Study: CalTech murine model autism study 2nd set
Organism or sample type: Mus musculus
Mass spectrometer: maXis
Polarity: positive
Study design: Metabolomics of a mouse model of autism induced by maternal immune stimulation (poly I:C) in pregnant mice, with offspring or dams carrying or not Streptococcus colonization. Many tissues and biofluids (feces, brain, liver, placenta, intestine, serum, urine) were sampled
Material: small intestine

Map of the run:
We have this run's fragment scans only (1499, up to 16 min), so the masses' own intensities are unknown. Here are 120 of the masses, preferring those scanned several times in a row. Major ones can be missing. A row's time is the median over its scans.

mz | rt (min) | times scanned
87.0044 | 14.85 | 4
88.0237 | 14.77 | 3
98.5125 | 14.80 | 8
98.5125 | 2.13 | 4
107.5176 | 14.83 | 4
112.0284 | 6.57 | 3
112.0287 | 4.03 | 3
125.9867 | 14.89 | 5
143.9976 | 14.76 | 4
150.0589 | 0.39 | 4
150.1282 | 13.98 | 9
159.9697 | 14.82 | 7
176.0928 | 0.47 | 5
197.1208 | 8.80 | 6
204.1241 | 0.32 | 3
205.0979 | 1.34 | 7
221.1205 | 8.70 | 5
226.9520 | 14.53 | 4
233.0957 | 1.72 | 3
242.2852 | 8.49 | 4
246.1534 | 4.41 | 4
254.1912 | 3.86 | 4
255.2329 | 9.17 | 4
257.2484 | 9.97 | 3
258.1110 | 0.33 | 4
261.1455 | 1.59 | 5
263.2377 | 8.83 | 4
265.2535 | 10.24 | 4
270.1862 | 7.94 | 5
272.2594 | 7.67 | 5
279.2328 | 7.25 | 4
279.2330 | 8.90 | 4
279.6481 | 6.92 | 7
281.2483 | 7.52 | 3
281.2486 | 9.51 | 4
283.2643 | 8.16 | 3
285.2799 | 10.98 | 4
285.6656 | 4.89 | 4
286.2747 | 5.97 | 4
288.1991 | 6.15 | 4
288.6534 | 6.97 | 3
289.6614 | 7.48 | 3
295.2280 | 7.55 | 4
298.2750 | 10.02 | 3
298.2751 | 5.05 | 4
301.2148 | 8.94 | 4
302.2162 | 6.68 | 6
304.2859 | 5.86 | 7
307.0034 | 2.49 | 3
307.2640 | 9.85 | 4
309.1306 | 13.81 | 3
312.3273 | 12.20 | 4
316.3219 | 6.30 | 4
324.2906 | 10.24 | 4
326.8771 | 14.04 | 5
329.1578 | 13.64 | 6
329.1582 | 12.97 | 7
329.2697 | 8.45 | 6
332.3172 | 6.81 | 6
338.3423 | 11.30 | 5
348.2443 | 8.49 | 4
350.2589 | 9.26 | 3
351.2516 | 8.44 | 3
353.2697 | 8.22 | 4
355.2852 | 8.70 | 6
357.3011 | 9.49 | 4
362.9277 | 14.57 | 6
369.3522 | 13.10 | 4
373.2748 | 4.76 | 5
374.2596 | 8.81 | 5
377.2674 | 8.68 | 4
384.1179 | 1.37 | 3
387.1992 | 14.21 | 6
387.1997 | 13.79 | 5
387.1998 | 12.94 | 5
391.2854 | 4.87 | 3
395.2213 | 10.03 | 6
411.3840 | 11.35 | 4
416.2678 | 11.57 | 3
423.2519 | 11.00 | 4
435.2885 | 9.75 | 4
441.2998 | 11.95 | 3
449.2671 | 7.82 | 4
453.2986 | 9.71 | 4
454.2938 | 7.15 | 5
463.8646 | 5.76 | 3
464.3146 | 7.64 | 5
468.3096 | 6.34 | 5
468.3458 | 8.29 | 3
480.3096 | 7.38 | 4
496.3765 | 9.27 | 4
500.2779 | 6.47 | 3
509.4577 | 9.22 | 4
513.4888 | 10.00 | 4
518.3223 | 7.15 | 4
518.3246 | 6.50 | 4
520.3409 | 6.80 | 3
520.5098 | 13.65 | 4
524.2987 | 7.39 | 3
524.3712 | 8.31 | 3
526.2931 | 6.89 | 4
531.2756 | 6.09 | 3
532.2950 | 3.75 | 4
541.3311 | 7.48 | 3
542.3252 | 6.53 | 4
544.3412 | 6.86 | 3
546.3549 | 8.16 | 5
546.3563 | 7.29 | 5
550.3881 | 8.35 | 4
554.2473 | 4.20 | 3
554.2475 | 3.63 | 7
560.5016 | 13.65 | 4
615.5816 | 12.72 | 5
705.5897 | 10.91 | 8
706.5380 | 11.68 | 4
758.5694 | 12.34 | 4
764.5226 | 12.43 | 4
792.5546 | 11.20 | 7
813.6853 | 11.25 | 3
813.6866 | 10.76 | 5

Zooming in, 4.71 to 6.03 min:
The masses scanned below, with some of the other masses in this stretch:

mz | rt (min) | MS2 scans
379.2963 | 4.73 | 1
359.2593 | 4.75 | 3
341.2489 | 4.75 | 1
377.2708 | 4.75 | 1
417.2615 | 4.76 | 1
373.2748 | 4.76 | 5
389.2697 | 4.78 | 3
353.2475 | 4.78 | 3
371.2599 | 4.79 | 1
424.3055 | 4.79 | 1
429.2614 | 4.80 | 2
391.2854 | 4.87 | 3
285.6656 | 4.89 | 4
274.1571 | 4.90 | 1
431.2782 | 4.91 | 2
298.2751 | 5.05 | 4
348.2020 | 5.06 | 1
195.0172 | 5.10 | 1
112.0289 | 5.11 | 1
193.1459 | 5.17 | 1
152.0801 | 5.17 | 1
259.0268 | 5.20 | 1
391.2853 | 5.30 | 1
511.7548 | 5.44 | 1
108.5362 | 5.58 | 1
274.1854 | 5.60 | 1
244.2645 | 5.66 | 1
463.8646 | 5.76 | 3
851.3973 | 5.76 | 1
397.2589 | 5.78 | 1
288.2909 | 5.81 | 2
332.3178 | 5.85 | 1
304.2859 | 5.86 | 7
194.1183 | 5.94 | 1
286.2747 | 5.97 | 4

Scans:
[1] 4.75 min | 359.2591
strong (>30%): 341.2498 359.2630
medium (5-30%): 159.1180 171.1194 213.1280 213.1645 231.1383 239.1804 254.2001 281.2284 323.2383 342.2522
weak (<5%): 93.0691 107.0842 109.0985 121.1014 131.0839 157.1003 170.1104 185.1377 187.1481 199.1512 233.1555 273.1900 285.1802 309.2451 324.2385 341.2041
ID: Tentatively Norcholic acid, CC(CC(=O)O)C1CCC2C3C(O)CC4CC(O)CCC4(C)C3CC(O)C12C or a related isomer (C23H38O5, [M+H-2H2O]+). Confidence 0.65.
Candidates for C23H38O5 [M+H-2H2O]+, with the chance of each:
- Norcholic acid, CC(CC(=O)O)C1CCC2C3C(O)CC4CC(O)CCC4(C)C3CC(O)C12C (0.17)
- Noravicholic acid, CC(CC(=O)O)C1C(O)CC2C3C(O)CC4CC(O)CCC4(C)C3CCC21C (0.17)
- CC(CCC(=O)O)C1CCC2C1C(O)CC1C2C(O)CC2CC(O)CCC21C (0.04)
- not listed (0.62)
Annotated peaks:
- 359.2630: precursor
- 341.2498: C23H33O2+ loss of H2O
- 323.2383: C23H31O+ loss of 2 H2O
- 239.1804: C18H23+
- 231.1383: C15H19O2+
- 213.1645: C16H21+
- 213.1280: C15H17O+
- 159.1180: C12H15+

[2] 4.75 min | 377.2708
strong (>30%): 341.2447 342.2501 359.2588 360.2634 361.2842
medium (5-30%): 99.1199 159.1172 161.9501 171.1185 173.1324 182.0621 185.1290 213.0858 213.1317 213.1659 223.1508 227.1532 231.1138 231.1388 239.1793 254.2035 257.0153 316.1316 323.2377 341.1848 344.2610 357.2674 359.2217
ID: Comes out with scan 1, and together they fit one molecule, C23H38O5, as [M+H-2H2O]+ there and [M+H-H2O]+ here. So this ion is probably C23H37O4+.

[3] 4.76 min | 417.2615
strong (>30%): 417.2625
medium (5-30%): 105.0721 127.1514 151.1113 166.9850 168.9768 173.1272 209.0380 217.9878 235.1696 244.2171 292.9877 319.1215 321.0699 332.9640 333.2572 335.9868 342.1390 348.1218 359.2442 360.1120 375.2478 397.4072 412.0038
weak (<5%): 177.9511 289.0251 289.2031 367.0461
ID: Ion formula probably C23H38NaO5+. This scan alone may not settle the call.

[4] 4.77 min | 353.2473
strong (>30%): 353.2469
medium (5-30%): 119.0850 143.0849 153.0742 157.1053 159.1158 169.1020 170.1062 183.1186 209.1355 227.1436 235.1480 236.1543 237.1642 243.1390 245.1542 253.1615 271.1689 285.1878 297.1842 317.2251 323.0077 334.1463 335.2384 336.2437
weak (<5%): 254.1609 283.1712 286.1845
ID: The ion is C24H33O2+. This scan alone may not settle the call.

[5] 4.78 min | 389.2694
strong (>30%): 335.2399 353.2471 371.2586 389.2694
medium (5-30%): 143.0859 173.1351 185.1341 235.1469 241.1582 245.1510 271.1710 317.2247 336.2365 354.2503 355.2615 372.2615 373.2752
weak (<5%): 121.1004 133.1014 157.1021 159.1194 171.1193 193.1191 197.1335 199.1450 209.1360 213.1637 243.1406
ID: The ion is C24H37O4+. This scan alone may not settle the call. Confidence 0.96.
Candidates for C24H36O4 [M+H]+, with the chance of each:
- 3,12-Diketocholanic acid, CC(CCC(=O)O)C1CCC2C3CCC4CC(=O)CCC4(C)C3CC(=O)C12C (0.22)
- 3beta-Hydroxy-11-oxo-5beta-chol-8-en-24-oic Acid, CC(CCC(=O)O)C1CCC2C3=C(C(=O)CC21C)C1(C)CCC(O)CC1CC3 (0.03)
- 9(11),(5beta)-Cholenic acid-3alpha-ol-12-one, CC(CCC(=O)O)C1CCC2C3CCC4CC(O)CCC4(C)C3=CC(=O)C12C (0.03)
- CC(CCC(=O)O)C1CC(=O)C2=C3CCC4CC(O)CCC4(C)C3CCC21C (0.03)
- not listed (0.69)
Annotated peaks:
- 389.2694: precursor
- 371.2586: C24H35O3+ loss of H2O
- 353.2471: C24H33O2+ loss of 2 H2O
- 271.1710: C18H23O2+
- 241.1582: C17H21O+
- 213.1637: C16H21+
- 197.1335: C15H17+
- 157.1021: C12H13+
- 143.0859: C11H11+
- 133.1014: C10H13+

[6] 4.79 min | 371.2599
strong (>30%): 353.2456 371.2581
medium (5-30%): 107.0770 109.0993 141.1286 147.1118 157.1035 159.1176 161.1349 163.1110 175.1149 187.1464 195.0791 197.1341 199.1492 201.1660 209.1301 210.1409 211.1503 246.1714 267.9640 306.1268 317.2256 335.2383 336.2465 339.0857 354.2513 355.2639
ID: The ion is C24H35O3+.

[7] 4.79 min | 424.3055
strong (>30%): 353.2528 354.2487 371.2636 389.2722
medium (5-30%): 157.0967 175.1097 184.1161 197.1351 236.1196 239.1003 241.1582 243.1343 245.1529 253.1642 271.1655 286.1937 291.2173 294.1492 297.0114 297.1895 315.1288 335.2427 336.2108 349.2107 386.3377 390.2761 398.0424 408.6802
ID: Ion formula probably C24H42NO5+. This scan alone may not settle the call. Some main peaks are unassigned, so the spectrum may be mixed.

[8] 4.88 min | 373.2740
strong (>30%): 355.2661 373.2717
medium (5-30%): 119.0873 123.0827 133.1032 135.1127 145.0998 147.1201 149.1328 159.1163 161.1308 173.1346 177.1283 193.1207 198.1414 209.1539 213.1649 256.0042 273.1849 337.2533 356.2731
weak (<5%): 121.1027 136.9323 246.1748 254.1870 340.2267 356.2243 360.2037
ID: Low-mass fragments fit 149.1328 C11H17+, 135.1127 C5H15N2O2+. No confident formula. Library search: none.

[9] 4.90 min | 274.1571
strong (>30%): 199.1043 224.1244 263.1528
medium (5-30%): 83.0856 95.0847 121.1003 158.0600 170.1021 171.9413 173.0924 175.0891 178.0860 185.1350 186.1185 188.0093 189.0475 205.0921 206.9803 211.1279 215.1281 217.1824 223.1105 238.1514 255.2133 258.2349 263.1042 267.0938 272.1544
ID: Low-mass fragments fit 83.0856 C6H11+. No confident formula. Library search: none.

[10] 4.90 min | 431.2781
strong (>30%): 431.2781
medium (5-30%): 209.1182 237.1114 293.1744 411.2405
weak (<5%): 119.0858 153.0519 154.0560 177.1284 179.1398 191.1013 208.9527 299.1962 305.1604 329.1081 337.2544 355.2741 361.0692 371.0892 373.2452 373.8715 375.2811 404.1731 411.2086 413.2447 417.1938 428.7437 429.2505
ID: Ion formula probably C24H40NaO5+.

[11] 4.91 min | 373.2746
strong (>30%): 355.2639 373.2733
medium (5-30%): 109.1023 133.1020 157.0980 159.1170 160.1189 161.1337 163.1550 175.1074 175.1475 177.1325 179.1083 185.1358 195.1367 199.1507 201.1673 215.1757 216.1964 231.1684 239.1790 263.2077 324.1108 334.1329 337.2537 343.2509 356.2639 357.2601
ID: The ion is C24H37O3+. Confidence 1.00.
Annotated peaks:
- 373.2733: precursor
- 355.2639: C24H35O2+ loss of H2O
- 337.2537: C24H33O+ loss of 2 H2O
- 239.1790: C18H23+
- 161.1337: C12H17+
- 159.1170: C12H15+
- 133.1020: C10H13+
- 109.1023: C8H13+

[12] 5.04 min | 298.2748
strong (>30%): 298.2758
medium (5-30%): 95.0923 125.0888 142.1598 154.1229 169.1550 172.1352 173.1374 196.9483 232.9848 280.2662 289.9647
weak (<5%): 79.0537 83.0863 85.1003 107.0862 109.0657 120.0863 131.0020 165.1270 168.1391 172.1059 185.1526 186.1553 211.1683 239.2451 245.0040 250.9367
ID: The ion is C18H36NO2+.

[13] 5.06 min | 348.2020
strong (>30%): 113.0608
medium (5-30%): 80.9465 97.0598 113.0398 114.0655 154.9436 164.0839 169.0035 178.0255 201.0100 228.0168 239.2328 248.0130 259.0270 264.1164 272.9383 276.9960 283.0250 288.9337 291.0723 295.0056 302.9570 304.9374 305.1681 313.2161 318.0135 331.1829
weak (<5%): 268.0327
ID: Ion formula probably C16H30NO7+. Confidence 0.56.
Candidates for C16H26O7 [M+NH4]+, with the chance of each:
- Tetraethylene glycol dimethacrylate, C=C(C)C(=O)OCCOCCOCCOCCOC(=O)C(=C)C (0.44)
- not listed (0.56)
Annotated peaks:
- 164.0839: C10H12O2+•
- 113.0608: C6H9O2+

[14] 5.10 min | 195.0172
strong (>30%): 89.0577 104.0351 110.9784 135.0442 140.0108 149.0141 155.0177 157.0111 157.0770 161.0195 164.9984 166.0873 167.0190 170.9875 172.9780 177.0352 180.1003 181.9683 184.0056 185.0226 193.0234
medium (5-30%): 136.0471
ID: Low-mass fragments fit 104.0351 C3H6NO3+. No confident formula. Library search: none.

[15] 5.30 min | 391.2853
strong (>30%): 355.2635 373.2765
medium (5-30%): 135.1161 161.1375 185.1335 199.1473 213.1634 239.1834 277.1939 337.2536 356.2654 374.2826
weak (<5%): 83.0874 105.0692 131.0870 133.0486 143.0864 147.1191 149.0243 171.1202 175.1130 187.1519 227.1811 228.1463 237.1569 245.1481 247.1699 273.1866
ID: The ion is C24H39O4+. This scan alone may not settle the call. Confidence 0.97.
Annotated peaks:
- 355.2635: C24H35O2+ loss of 2 H2O
- 337.2536: C24H33O+ loss of 3 H2O
- 213.1634: C16H21+
- 185.1335: C14H17+
- 175.1130: C12H15O+

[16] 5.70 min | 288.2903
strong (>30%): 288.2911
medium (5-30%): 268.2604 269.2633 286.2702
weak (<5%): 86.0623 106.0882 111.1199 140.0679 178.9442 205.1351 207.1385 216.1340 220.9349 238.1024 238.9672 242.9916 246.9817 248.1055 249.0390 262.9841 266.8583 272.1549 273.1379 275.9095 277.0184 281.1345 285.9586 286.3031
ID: Ion formula probably C17H38NO2+.

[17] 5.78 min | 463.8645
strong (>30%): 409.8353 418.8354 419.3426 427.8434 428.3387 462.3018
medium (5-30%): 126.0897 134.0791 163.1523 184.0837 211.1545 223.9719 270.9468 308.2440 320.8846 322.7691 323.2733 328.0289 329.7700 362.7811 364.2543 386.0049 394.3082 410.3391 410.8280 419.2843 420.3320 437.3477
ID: Precursor loses 2 H2O to 427.8434. No confident formula. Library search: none.

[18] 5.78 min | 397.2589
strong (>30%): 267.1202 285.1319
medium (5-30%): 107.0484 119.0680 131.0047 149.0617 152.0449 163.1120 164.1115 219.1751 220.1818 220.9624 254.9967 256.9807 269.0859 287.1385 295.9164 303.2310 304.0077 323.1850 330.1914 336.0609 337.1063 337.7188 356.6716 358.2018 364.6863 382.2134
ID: The ion is C22H37O6+. This scan alone may not settle the call. Some main peaks are unassigned, so the spectrum may be mixed.

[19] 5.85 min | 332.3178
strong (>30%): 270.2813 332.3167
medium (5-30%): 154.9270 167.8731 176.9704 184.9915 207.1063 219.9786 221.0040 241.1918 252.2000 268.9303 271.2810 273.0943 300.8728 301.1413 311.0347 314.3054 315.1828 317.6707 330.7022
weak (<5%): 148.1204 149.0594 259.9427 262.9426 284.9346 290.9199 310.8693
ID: Ion formula probably C19H42NO3+. This scan alone may not settle the call.

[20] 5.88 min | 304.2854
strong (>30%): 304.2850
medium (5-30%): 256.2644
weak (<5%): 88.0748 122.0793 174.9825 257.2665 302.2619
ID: Ion formula probably C17H38NO3+. This scan alone may not settle the call. Confidence 0.89.
Annotated peaks:
- 304.2850: precursor
- 256.2644: C16H34NO+ loss of CH4O2

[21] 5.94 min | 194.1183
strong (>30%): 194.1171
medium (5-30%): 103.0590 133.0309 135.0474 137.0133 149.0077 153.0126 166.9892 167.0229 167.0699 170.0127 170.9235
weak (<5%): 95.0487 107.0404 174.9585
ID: Ion formula probably C11H16NO2+.

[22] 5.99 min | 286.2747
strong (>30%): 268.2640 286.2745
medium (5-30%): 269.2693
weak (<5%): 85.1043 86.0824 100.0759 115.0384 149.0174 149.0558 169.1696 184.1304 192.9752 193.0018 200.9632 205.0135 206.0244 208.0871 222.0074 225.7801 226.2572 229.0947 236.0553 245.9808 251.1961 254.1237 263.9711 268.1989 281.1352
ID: Likely formula C17H35NO2 ([M+H]+, ion C17H36NO2+). Confidence 0.79.
Annotated peaks:
- 286.2745: precursor
- 268.2640: C17H34NO+ loss of H2O
- 100.0759: C5H10NO+

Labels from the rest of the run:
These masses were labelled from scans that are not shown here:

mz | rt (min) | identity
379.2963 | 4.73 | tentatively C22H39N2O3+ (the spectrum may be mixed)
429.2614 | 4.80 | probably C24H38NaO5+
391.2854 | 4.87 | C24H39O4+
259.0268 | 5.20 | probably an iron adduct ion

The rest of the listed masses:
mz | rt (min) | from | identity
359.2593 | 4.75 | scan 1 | tentatively Norcholic acid or an isomer, C23H38O5 [M+H-2H2O]+
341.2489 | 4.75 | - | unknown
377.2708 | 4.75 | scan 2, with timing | probably [M+H-H2O]+ of the molecule that gives 359.2593 (tentatively Norcholic acid or an isomer)
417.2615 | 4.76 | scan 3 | tentatively C23H38NaO5+
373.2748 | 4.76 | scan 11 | C24H37O3+
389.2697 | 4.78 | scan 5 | probably C24H37O4+
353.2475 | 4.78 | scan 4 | probably C24H33O2+
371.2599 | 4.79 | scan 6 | probably C24H35O3+
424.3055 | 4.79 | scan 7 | tentatively C24H42NO5+ (the spectrum may be mixed)
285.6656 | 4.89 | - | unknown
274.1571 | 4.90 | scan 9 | unknown
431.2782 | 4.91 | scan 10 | tentatively C24H40NaO5+
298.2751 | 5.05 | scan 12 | probably C18H36NO2+
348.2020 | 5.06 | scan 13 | tentatively C16H30NO7+
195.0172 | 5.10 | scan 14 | unknown
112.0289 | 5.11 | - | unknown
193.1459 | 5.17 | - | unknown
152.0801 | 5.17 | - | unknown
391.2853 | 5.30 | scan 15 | probably C24H39O4+
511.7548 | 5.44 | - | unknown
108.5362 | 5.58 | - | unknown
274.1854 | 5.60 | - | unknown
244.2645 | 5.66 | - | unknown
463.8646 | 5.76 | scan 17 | unknown
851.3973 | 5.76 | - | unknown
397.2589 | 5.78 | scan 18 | probably C22H37O6+ (the spectrum may be mixed)
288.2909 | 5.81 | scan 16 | tentatively C17H38NO2+
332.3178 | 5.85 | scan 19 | tentatively C19H42NO3+
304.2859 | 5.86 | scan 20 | tentatively C17H38NO3+
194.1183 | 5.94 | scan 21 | tentatively C11H16NO2+
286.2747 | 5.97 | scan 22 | probably C17H35NO2 [M+H]+

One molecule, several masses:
- At 4.75 min, 2 masses probably come from one molecule, tentatively Norcholic acid or an isomer (C23H38O5): 359.2593 [M+H-2H2O]+ and 377.2708 [M+H-H2O]+.